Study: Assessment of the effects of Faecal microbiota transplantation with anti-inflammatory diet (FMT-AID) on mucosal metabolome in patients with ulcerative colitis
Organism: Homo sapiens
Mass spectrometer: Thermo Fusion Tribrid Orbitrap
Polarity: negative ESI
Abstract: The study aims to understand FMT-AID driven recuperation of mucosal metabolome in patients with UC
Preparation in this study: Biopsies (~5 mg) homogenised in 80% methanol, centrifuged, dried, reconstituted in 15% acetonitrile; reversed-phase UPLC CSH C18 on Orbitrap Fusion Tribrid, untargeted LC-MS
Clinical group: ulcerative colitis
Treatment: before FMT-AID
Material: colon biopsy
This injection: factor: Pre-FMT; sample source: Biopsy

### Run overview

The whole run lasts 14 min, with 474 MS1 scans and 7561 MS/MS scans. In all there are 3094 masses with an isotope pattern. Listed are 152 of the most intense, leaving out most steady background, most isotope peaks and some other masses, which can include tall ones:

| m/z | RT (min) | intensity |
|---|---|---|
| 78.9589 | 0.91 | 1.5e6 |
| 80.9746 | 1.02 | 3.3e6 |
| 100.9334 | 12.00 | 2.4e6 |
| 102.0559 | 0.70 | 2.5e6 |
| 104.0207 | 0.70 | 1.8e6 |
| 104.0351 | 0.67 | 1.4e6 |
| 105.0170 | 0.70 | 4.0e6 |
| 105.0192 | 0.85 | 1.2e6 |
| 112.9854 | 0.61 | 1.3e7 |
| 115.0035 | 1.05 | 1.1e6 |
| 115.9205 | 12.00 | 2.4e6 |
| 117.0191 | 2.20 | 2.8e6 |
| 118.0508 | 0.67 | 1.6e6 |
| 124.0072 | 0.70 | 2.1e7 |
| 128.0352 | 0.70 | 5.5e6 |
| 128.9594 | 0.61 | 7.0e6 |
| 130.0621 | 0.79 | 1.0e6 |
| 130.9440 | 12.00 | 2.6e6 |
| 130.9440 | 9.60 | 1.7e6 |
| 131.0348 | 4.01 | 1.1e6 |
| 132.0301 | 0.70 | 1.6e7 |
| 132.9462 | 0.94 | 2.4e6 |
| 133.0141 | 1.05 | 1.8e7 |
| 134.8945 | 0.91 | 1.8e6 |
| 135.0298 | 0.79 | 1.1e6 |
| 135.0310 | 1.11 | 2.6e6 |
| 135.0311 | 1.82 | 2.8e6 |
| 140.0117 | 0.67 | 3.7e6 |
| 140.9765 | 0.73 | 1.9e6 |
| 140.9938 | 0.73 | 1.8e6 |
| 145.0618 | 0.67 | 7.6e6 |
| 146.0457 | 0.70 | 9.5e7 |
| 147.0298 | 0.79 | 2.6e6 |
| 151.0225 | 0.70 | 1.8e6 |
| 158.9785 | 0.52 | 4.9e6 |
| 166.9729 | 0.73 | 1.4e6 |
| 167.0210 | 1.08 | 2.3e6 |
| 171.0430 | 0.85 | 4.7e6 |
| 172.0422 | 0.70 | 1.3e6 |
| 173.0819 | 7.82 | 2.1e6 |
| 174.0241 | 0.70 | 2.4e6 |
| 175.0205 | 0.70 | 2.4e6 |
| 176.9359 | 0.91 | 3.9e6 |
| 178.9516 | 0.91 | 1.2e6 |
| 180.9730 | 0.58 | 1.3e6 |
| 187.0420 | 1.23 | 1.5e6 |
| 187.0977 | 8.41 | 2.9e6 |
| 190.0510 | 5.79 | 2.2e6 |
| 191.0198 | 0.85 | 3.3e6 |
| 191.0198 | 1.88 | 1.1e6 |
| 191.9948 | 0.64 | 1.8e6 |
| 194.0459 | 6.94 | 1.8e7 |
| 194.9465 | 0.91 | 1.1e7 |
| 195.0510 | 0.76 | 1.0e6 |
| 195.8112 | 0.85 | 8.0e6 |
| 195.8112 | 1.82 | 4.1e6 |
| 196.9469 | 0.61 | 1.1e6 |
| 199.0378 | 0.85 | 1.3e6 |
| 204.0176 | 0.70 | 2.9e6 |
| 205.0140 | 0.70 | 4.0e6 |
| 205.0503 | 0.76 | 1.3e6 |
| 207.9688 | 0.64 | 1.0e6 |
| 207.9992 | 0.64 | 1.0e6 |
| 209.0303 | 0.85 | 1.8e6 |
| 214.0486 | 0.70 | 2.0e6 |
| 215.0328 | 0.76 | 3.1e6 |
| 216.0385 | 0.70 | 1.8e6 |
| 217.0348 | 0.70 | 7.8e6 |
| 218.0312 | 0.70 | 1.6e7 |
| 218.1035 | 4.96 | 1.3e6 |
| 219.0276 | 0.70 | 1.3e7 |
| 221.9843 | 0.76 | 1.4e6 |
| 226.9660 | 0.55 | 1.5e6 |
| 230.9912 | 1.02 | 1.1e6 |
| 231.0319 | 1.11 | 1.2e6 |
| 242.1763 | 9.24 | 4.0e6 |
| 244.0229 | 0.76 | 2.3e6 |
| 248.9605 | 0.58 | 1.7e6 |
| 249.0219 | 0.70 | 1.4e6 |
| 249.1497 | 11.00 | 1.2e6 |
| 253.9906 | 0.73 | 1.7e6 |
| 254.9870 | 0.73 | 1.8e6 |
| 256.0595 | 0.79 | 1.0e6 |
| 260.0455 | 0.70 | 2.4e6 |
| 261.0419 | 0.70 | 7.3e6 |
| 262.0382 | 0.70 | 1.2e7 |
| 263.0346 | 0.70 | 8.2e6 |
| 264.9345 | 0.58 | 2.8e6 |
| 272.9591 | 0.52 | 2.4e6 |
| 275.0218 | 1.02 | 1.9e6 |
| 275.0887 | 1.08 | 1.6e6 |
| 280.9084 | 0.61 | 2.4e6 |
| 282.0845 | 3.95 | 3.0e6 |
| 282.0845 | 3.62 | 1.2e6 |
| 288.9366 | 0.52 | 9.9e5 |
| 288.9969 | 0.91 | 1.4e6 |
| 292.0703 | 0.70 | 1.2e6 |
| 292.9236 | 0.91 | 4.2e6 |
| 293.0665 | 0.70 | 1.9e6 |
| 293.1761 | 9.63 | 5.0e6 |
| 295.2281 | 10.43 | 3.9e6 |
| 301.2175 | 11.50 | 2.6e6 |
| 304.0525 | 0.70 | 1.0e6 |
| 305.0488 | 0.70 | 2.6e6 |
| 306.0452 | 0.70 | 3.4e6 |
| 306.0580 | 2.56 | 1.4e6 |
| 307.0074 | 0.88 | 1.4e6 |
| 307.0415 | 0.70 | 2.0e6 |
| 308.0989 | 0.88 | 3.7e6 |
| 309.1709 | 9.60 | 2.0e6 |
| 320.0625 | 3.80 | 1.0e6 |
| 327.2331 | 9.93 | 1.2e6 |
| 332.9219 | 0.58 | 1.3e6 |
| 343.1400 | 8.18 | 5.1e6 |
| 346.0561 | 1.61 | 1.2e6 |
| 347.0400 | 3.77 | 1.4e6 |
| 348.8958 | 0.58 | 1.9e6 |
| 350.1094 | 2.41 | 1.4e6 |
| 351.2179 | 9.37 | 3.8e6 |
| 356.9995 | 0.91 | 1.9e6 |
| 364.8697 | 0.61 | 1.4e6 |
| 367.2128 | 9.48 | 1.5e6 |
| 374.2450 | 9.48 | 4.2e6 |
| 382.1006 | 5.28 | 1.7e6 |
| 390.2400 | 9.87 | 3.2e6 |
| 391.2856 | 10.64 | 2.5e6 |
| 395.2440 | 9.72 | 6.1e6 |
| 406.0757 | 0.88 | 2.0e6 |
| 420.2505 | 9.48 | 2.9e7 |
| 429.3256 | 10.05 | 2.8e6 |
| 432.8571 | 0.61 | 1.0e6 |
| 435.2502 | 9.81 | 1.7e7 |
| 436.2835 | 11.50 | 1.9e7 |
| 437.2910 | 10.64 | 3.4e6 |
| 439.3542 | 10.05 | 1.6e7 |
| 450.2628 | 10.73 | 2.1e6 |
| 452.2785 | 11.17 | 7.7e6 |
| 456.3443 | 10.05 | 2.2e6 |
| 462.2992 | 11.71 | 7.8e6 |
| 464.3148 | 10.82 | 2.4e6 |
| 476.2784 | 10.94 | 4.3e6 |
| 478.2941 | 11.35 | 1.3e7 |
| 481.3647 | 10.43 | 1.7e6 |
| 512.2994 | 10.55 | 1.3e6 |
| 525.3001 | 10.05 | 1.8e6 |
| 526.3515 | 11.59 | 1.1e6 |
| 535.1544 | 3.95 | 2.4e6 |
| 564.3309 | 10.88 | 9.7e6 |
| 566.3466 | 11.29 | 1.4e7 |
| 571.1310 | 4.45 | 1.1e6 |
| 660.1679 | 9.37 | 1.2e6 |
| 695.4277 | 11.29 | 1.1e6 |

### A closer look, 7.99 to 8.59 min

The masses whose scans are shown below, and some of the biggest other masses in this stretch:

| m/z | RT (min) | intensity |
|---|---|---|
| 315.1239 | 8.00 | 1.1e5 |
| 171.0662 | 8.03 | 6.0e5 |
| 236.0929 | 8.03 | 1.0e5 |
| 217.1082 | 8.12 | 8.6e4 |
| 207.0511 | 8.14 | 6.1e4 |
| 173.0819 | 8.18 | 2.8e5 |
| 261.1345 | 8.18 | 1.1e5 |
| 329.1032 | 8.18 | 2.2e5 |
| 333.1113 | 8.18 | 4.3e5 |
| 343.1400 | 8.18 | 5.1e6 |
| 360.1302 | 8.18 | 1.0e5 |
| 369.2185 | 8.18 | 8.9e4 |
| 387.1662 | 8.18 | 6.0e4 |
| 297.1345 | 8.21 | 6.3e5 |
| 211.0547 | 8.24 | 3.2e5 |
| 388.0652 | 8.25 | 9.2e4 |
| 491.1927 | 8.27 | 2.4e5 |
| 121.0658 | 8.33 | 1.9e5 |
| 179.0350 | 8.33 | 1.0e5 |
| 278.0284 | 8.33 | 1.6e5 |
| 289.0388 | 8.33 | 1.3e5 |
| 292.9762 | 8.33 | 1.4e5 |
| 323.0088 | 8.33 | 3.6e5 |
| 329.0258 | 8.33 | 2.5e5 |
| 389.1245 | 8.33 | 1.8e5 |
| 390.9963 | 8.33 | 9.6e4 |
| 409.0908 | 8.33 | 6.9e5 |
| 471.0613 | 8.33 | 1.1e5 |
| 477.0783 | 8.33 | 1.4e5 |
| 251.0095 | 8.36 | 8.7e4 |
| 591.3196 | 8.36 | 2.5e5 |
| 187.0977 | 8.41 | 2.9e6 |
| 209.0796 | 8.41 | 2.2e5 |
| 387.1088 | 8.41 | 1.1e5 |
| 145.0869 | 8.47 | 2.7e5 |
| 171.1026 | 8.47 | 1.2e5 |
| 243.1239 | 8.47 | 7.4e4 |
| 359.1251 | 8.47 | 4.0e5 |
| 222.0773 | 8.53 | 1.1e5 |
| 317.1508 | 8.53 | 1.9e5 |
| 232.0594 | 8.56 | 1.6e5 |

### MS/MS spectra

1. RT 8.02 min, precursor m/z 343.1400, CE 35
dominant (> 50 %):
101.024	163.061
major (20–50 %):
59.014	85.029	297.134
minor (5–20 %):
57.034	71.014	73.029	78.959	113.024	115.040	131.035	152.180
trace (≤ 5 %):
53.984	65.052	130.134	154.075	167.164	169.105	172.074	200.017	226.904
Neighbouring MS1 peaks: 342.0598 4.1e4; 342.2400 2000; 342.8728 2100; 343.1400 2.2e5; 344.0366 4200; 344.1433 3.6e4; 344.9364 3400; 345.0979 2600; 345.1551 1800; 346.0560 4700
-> Ion formula C16H23O8-; adduct and structure open. Confidence 1.00.
Peak formulas, by exact mass:
  297.134 C15H21O6-
  163.061 C6H11O5-
  131.035 C5H7O4-
  115.040 C5H7O3-
  113.024 C5H5O3-
  101.024 C4H5O3-
  85.029 C4H5O2-
  73.029 C3H5O2-
  71.014 C3H3O2-
  59.014 C2H3O2-
  57.034 C3H5O-

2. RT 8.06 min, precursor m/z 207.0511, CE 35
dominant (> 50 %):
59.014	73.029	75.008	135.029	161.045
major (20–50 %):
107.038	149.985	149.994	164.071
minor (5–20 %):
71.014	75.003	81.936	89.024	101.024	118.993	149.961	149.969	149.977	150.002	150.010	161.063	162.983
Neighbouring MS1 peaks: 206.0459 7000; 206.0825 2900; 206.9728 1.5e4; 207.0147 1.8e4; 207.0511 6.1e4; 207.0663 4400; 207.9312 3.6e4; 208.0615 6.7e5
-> Ion formula C7H11O7-; adduct and structure open. Confidence 0.99.
Peak formulas, by exact mass:
  161.045 C6H9O5-
  135.029 C4H7O5-
  101.024 C4H5O3-
  89.024 C3H5O3-
  75.008 C2H3O3-
  73.029 C3H5O2-
  71.014 C3H3O2-
  59.014 C2H3O2-

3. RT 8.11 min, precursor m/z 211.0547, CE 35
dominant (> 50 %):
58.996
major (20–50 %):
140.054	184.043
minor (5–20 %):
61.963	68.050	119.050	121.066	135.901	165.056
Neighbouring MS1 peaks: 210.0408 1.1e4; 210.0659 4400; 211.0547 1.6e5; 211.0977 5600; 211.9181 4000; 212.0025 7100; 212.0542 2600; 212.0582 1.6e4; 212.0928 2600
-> Likely formula C9H12N2O2S ([M-H]-, ion C9H11N2O2S-). Confidence 0.97.
Peak formulas, by exact mass:
  184.043 C8H10NO2S-
  140.054 C7H10NS-
  121.066 C8H9O-
  119.050 C8H7O-
  68.050 C4H6N-
  58.996 C2H3S-

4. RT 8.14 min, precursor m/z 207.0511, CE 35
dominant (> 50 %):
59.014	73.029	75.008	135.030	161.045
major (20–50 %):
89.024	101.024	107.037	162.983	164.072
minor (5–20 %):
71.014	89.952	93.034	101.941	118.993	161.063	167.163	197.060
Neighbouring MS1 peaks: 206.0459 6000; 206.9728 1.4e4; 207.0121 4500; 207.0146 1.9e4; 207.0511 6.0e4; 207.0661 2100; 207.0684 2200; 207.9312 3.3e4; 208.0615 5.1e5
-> Ion formula C7H11O7-; adduct and structure open. Confidence 0.99.
Peak formulas, by exact mass:
  161.045 C6H9O5-
  135.030 C4H7O5-
  101.024 C4H5O3-
  93.034 C6H5O-
  89.024 C3H5O3-
  75.008 C2H3O3-
  73.029 C3H5O2-
  71.014 C3H3O2-
  59.014 C2H3O2-

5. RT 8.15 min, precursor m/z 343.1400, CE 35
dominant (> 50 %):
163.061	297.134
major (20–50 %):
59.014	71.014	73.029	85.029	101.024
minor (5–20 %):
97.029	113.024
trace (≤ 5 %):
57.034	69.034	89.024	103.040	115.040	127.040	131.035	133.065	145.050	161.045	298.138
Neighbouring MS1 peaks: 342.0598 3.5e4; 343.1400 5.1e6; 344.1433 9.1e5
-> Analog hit: 2-Phenylethyl D-rutinoside | CC1OC(OCC2OC(OCCc3ccccc3)C(O)C(O)C2O)C(O)C(O)C1O | [M+HCOO]- | delta -132.0423 | -C5H8O4. (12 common, 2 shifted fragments) Formula C15H22O6, [M+HCOO]-. The formula is firmer than the structure.
Peak formulas, by exact mass:
  297.134 C15H21O6-
  163.061 C6H11O5-
  161.045 C6H9O5-
  145.050 C6H9O4-
  131.035 C5H7O4-
  127.040 C6H7O3-
  115.040 C5H7O3-
  113.024 C5H5O3-
  103.040 C4H7O3-
  101.024 C4H5O3-
  89.024 C3H5O3-
  85.029 C4H5O2-
  73.029 C3H5O2-
  71.014 C3H3O2-
  69.034 C4H5O-
  59.014 C2H3O2-
  57.034 C3H5O-

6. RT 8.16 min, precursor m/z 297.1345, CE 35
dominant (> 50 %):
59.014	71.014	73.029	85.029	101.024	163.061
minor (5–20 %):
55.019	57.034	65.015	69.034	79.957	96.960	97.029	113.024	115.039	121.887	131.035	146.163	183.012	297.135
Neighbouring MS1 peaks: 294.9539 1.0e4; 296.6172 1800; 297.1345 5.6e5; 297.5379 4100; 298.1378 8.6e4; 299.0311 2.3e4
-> Elutes with scan 5, and together they fit one molecule, C15H22O6, as [M+HCOO]- there and [M-H]- here. That would make the ion C15H21O6-.
Peak formulas, by exact mass:
  297.135 C15H21O6- precursor
  163.061 C6H11O5-
  131.035 C5H7O4-
  115.039 C5H7O3-
  113.024 C5H5O3-
  101.024 C4H5O3-
  97.029 C5H5O2-
  85.029 C4H5O2-
  73.029 C3H5O2-
  71.014 C3H3O2-
  69.034 C4H5O-
  59.014 C2H3O2-
  57.034 C3H5O-
  55.019 C3H3O-

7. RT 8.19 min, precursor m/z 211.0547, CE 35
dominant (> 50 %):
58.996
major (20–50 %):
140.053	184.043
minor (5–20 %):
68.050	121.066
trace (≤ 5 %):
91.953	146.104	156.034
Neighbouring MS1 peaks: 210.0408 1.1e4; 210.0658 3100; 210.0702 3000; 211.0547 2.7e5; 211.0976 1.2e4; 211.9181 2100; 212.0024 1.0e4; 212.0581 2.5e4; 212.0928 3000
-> Likely formula C9H12N2O2S ([M-H]-, ion C9H11N2O2S-). Confidence 0.96. Likely class: Carboxylic acids and derivatives.
Peak formulas, by exact mass:
  184.043 C8H10NO2S-
  140.053 C7H10NS-
  121.066 C8H9O-
  68.050 C4H6N-
  58.996 C2H3S-

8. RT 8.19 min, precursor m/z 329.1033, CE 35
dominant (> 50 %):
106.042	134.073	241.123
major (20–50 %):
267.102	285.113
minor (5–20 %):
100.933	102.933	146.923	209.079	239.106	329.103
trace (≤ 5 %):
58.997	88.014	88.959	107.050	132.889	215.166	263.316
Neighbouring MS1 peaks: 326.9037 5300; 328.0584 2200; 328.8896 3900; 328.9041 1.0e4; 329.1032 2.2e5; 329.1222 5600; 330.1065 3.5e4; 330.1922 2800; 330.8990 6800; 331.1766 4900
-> Likely formula C18H18O6 ([M-H]-, ion C18H17O6-). Confidence 0.83.
Peak formulas, by exact mass:
  329.103 C18H17O6- precursor
  285.113 C17H17O4-
  267.102 C17H15O3-
  241.123 C16H17O2-
  134.073 C9H10O-•
  106.042 C7H6O-•

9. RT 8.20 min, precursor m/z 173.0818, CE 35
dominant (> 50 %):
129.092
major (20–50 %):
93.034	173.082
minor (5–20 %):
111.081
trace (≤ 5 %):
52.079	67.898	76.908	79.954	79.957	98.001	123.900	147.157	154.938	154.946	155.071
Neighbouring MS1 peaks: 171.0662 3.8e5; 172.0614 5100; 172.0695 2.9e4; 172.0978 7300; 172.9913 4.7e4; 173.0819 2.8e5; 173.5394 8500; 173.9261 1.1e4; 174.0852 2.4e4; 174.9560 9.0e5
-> Ion formula C8H13O4-; adduct and structure open. Confidence 1.00.
Peak formulas, by exact mass:
  173.082 C8H13O4- precursor
  155.071 C8H11O3-
  129.092 C7H13O2-
  111.081 C7H11O-
  93.034 C6H5O-

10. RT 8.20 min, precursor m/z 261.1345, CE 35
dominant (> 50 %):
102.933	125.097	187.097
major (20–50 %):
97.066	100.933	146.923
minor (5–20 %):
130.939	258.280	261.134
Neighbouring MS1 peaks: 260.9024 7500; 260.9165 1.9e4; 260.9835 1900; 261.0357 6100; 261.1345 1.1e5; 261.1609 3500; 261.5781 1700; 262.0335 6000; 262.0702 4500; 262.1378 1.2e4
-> Ion formula C12H21O6-; adduct and structure open. Confidence 1.00.
Peak formulas, by exact mass:
  261.134 C12H21O6- precursor
  187.097 C9H15O4-
  125.097 C8H13O-
  97.066 C6H9O-

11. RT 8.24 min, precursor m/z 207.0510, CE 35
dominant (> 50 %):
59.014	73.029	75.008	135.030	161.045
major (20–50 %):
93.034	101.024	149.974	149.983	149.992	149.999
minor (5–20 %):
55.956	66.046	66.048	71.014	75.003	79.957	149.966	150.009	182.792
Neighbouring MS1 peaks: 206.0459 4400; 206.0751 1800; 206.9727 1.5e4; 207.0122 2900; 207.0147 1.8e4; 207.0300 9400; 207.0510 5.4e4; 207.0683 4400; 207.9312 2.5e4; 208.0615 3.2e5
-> Ion formula C7H11O7-; adduct and structure open. Confidence 1.00.
Peak formulas, by exact mass:
  161.045 C6H9O5-
  135.030 C4H7O5-
  101.024 C4H5O3-
  93.034 C6H5O-
  75.008 C2H3O3-
  73.029 C3H5O2-
  71.014 C3H3O2-
  59.014 C2H3O2-

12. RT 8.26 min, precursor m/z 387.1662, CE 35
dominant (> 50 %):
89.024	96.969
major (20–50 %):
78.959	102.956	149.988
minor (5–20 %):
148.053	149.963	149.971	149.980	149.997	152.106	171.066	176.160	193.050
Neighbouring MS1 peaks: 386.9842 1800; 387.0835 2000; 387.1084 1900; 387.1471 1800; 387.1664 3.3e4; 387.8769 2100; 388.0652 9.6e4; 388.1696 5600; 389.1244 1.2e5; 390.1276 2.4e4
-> Ion formula probably C18H27O9-. A better scan would help confirm this. Much of the strong signal is not assigned to this ion.

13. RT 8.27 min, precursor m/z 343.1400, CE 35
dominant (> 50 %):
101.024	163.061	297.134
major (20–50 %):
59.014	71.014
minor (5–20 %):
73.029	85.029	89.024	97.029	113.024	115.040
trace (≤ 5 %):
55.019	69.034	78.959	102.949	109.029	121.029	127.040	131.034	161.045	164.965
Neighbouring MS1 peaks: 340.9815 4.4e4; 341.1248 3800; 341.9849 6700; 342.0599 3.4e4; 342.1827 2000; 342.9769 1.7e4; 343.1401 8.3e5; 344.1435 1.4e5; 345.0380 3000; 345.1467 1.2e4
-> Level 3: related to the [M+HCOO]- ion of 2-Phenylethyl D-rutinoside, CC1OC(OCC2OC(OCCc3ccccc3)C(O)C(O)C2O)C(O)C(O)C1O, with -C5H8O4 (-132.0423 Da). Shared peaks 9, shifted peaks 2. So [M+HCOO]- of C15H22O6. The formula is firmer than the structure.
Peak formulas, by exact mass:
  297.134 C15H21O6-
  163.061 C6H11O5-
  161.045 C6H9O5-
  131.034 C5H7O4-
  127.040 C6H7O3-
  115.040 C5H7O3-
  113.024 C5H5O3-
  101.024 C4H5O3-
  89.024 C3H5O3-
  85.029 C4H5O2-
  73.029 C3H5O2-
  71.014 C3H3O2-
  69.034 C4H5O-
  59.014 C2H3O2-

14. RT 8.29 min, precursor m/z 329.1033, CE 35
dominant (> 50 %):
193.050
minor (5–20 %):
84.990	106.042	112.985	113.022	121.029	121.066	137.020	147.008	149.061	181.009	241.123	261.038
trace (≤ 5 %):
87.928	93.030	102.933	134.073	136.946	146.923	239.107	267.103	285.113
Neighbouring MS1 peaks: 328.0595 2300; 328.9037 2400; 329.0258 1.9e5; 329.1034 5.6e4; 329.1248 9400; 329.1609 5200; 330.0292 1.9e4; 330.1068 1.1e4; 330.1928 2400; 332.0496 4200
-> Ion formula probably C18H17O6-. Confidence 0.89. The spectrum may be mixed.
Peak formulas, by exact mass:
  241.123 C16H17O2-
  193.050 C10H9O4-
  149.061 C9H9O2-
  121.066 C8H9O-
  121.029 C7H5O2-

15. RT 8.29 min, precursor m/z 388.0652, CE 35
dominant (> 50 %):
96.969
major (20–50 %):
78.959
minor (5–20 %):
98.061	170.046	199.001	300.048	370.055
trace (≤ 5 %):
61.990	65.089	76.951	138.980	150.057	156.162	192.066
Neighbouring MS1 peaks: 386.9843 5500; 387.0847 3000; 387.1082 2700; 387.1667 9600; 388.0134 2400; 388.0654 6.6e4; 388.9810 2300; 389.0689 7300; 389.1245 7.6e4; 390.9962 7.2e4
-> Ion formula C11H19NO12P-; adduct and structure open. Confidence 1.00. Likely class: Organooxygen compounds.
Peak formulas, by exact mass:
  300.048 C8H15NO9P-
  199.001 C4H8O7P-
  192.066 C10H10NO3-
  170.046 C7H8NO4-
  138.980 C2H4O5P-
  98.061 C5H8NO-
  96.969 H2O4P-
  78.959 O3P-

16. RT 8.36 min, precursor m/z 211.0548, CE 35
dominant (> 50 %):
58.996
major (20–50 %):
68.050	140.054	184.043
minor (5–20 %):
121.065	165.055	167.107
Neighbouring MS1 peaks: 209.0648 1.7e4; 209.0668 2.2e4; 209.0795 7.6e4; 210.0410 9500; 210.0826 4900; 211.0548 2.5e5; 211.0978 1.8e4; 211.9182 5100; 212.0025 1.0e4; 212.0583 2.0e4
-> Likely formula C9H12N2O2S ([M-H]-, ion C9H11N2O2S-). Confidence 0.97. Likely class: Carboxylic acids and derivatives.
Peak formulas, by exact mass:
  184.043 C8H10NO2S-
  140.054 C7H10NS-
  121.065 C8H9O-
  68.050 C4H6N-
  58.996 C2H3S-

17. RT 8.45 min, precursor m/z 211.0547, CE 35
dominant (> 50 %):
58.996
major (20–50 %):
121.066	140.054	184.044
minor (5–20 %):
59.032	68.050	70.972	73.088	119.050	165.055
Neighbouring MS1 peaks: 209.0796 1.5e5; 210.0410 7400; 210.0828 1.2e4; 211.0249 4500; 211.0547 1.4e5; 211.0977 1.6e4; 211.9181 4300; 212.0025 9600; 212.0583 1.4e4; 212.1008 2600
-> Likely formula C9H12N2O2S ([M-H]-, ion C9H11N2O2S-). Confidence 0.97. Likely class: Carboxylic acids and derivatives.
Peak formulas, by exact mass:
  184.044 C8H10NO2S-
  140.054 C7H10NS-
  121.066 C8H9O-
  119.050 C8H7O-
  68.050 C4H6N-
  58.996 C2H3S-

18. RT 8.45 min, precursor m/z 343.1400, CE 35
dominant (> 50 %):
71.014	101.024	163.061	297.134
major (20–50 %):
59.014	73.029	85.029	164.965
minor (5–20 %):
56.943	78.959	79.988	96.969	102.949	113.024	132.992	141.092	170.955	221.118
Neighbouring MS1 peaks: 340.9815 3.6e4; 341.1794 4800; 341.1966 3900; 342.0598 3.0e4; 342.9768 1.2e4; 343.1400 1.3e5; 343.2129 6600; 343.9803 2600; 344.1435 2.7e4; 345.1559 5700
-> Ion formula C16H23O8-; adduct and structure open. Confidence 1.00.
Peak formulas, by exact mass:
  297.134 C15H21O6-
  221.118 C13H17O3-
  163.061 C6H11O5-
  141.092 C8H13O2-
  113.024 C5H5O3-
  101.024 C4H5O3-
  85.029 C4H5O2-
  73.029 C3H5O2-
  71.014 C3H3O2-
  59.014 C2H3O2-

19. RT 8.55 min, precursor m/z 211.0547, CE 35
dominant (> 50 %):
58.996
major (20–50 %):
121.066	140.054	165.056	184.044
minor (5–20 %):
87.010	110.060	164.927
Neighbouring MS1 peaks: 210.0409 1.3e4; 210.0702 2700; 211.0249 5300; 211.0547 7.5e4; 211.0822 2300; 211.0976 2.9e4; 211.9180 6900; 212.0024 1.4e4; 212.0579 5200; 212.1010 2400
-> Likely formula C9H12N2O2S ([M-H]-, ion C9H11N2O2S-). Confidence 0.95. Likely class: Carboxylic acids and derivatives.
Peak formulas, by exact mass:
  184.044 C8H10NO2S-
  140.054 C7H10NS-
  121.066 C8H9O-
  58.996 C2H3S-

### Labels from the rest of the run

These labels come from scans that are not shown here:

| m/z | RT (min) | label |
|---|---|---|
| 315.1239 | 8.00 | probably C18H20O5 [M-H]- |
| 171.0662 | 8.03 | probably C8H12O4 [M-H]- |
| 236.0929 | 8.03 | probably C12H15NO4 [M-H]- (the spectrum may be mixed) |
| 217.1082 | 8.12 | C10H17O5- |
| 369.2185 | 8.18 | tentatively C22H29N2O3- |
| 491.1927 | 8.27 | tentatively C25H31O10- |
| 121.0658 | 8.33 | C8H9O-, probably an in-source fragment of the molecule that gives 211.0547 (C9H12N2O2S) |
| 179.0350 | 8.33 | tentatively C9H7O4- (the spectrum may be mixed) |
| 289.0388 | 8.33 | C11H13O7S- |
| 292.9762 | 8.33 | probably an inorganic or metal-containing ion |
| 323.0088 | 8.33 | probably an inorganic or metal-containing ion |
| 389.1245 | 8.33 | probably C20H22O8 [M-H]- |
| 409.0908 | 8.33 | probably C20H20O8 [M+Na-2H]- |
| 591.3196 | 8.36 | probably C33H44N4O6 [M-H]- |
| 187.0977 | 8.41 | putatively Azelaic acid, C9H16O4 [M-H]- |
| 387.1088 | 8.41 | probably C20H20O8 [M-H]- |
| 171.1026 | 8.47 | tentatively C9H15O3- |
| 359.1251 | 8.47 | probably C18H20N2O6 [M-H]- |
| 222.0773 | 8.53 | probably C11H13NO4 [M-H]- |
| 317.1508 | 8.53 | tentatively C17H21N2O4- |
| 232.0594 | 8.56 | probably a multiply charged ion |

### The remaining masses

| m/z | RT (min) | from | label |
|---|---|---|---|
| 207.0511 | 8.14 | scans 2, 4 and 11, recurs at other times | C7H11O7- (perhaps background, or a peak's tail) |
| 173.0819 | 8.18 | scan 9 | C8H13O4- |
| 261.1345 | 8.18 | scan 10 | C12H21O6- |
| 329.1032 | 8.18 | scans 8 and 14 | probably C18H18O6 [M-H]- |
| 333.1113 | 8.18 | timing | probably [M+Cl]- of the molecule that gives 343.1400 (C15H22O6) |
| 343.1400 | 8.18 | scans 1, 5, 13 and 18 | probably C15H22O6 [M+HCOO]- |
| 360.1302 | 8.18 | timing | probably [M+NO3]- of the molecule that gives 343.1400 (C15H22O6) |
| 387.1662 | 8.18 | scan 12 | tentatively C18H27O9- (the spectrum may be mixed) |
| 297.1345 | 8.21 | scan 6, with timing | probably [M-H]- of the molecule that gives 343.1400 (C15H22O6) |
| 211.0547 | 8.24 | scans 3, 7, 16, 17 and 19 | probably C9H12N2O2S [M-H]- |
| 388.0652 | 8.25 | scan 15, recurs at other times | C11H19NO12P- (perhaps background, or a peak's tail) |
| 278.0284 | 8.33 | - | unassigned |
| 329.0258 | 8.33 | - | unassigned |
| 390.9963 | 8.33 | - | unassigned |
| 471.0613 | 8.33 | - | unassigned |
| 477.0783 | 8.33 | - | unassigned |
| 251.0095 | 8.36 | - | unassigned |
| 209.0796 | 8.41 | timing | probably [M+Na-2H]- of the molecule that gives 187.0977 (putatively Azelaic acid) |
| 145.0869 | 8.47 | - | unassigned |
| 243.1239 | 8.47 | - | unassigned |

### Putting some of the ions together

- At 8.18 min, 4 masses probably come from one molecule, C15H22O6: 343.1400 [M+HCOO]-, 297.1345 [M-H]-, 333.1113 [M+Cl]- and 360.1302 [M+NO3]-.
- At 8.24 min, 2 masses probably come from one molecule, C9H12N2O2S: 211.0547 [M-H]- and 121.0658 fragment.
- At 8.41 min, 2 masses probably come from one molecule, putatively Azelaic acid (C9H16O4): 187.0977 [M-H]- and 209.0796 [M+Na-2H]-.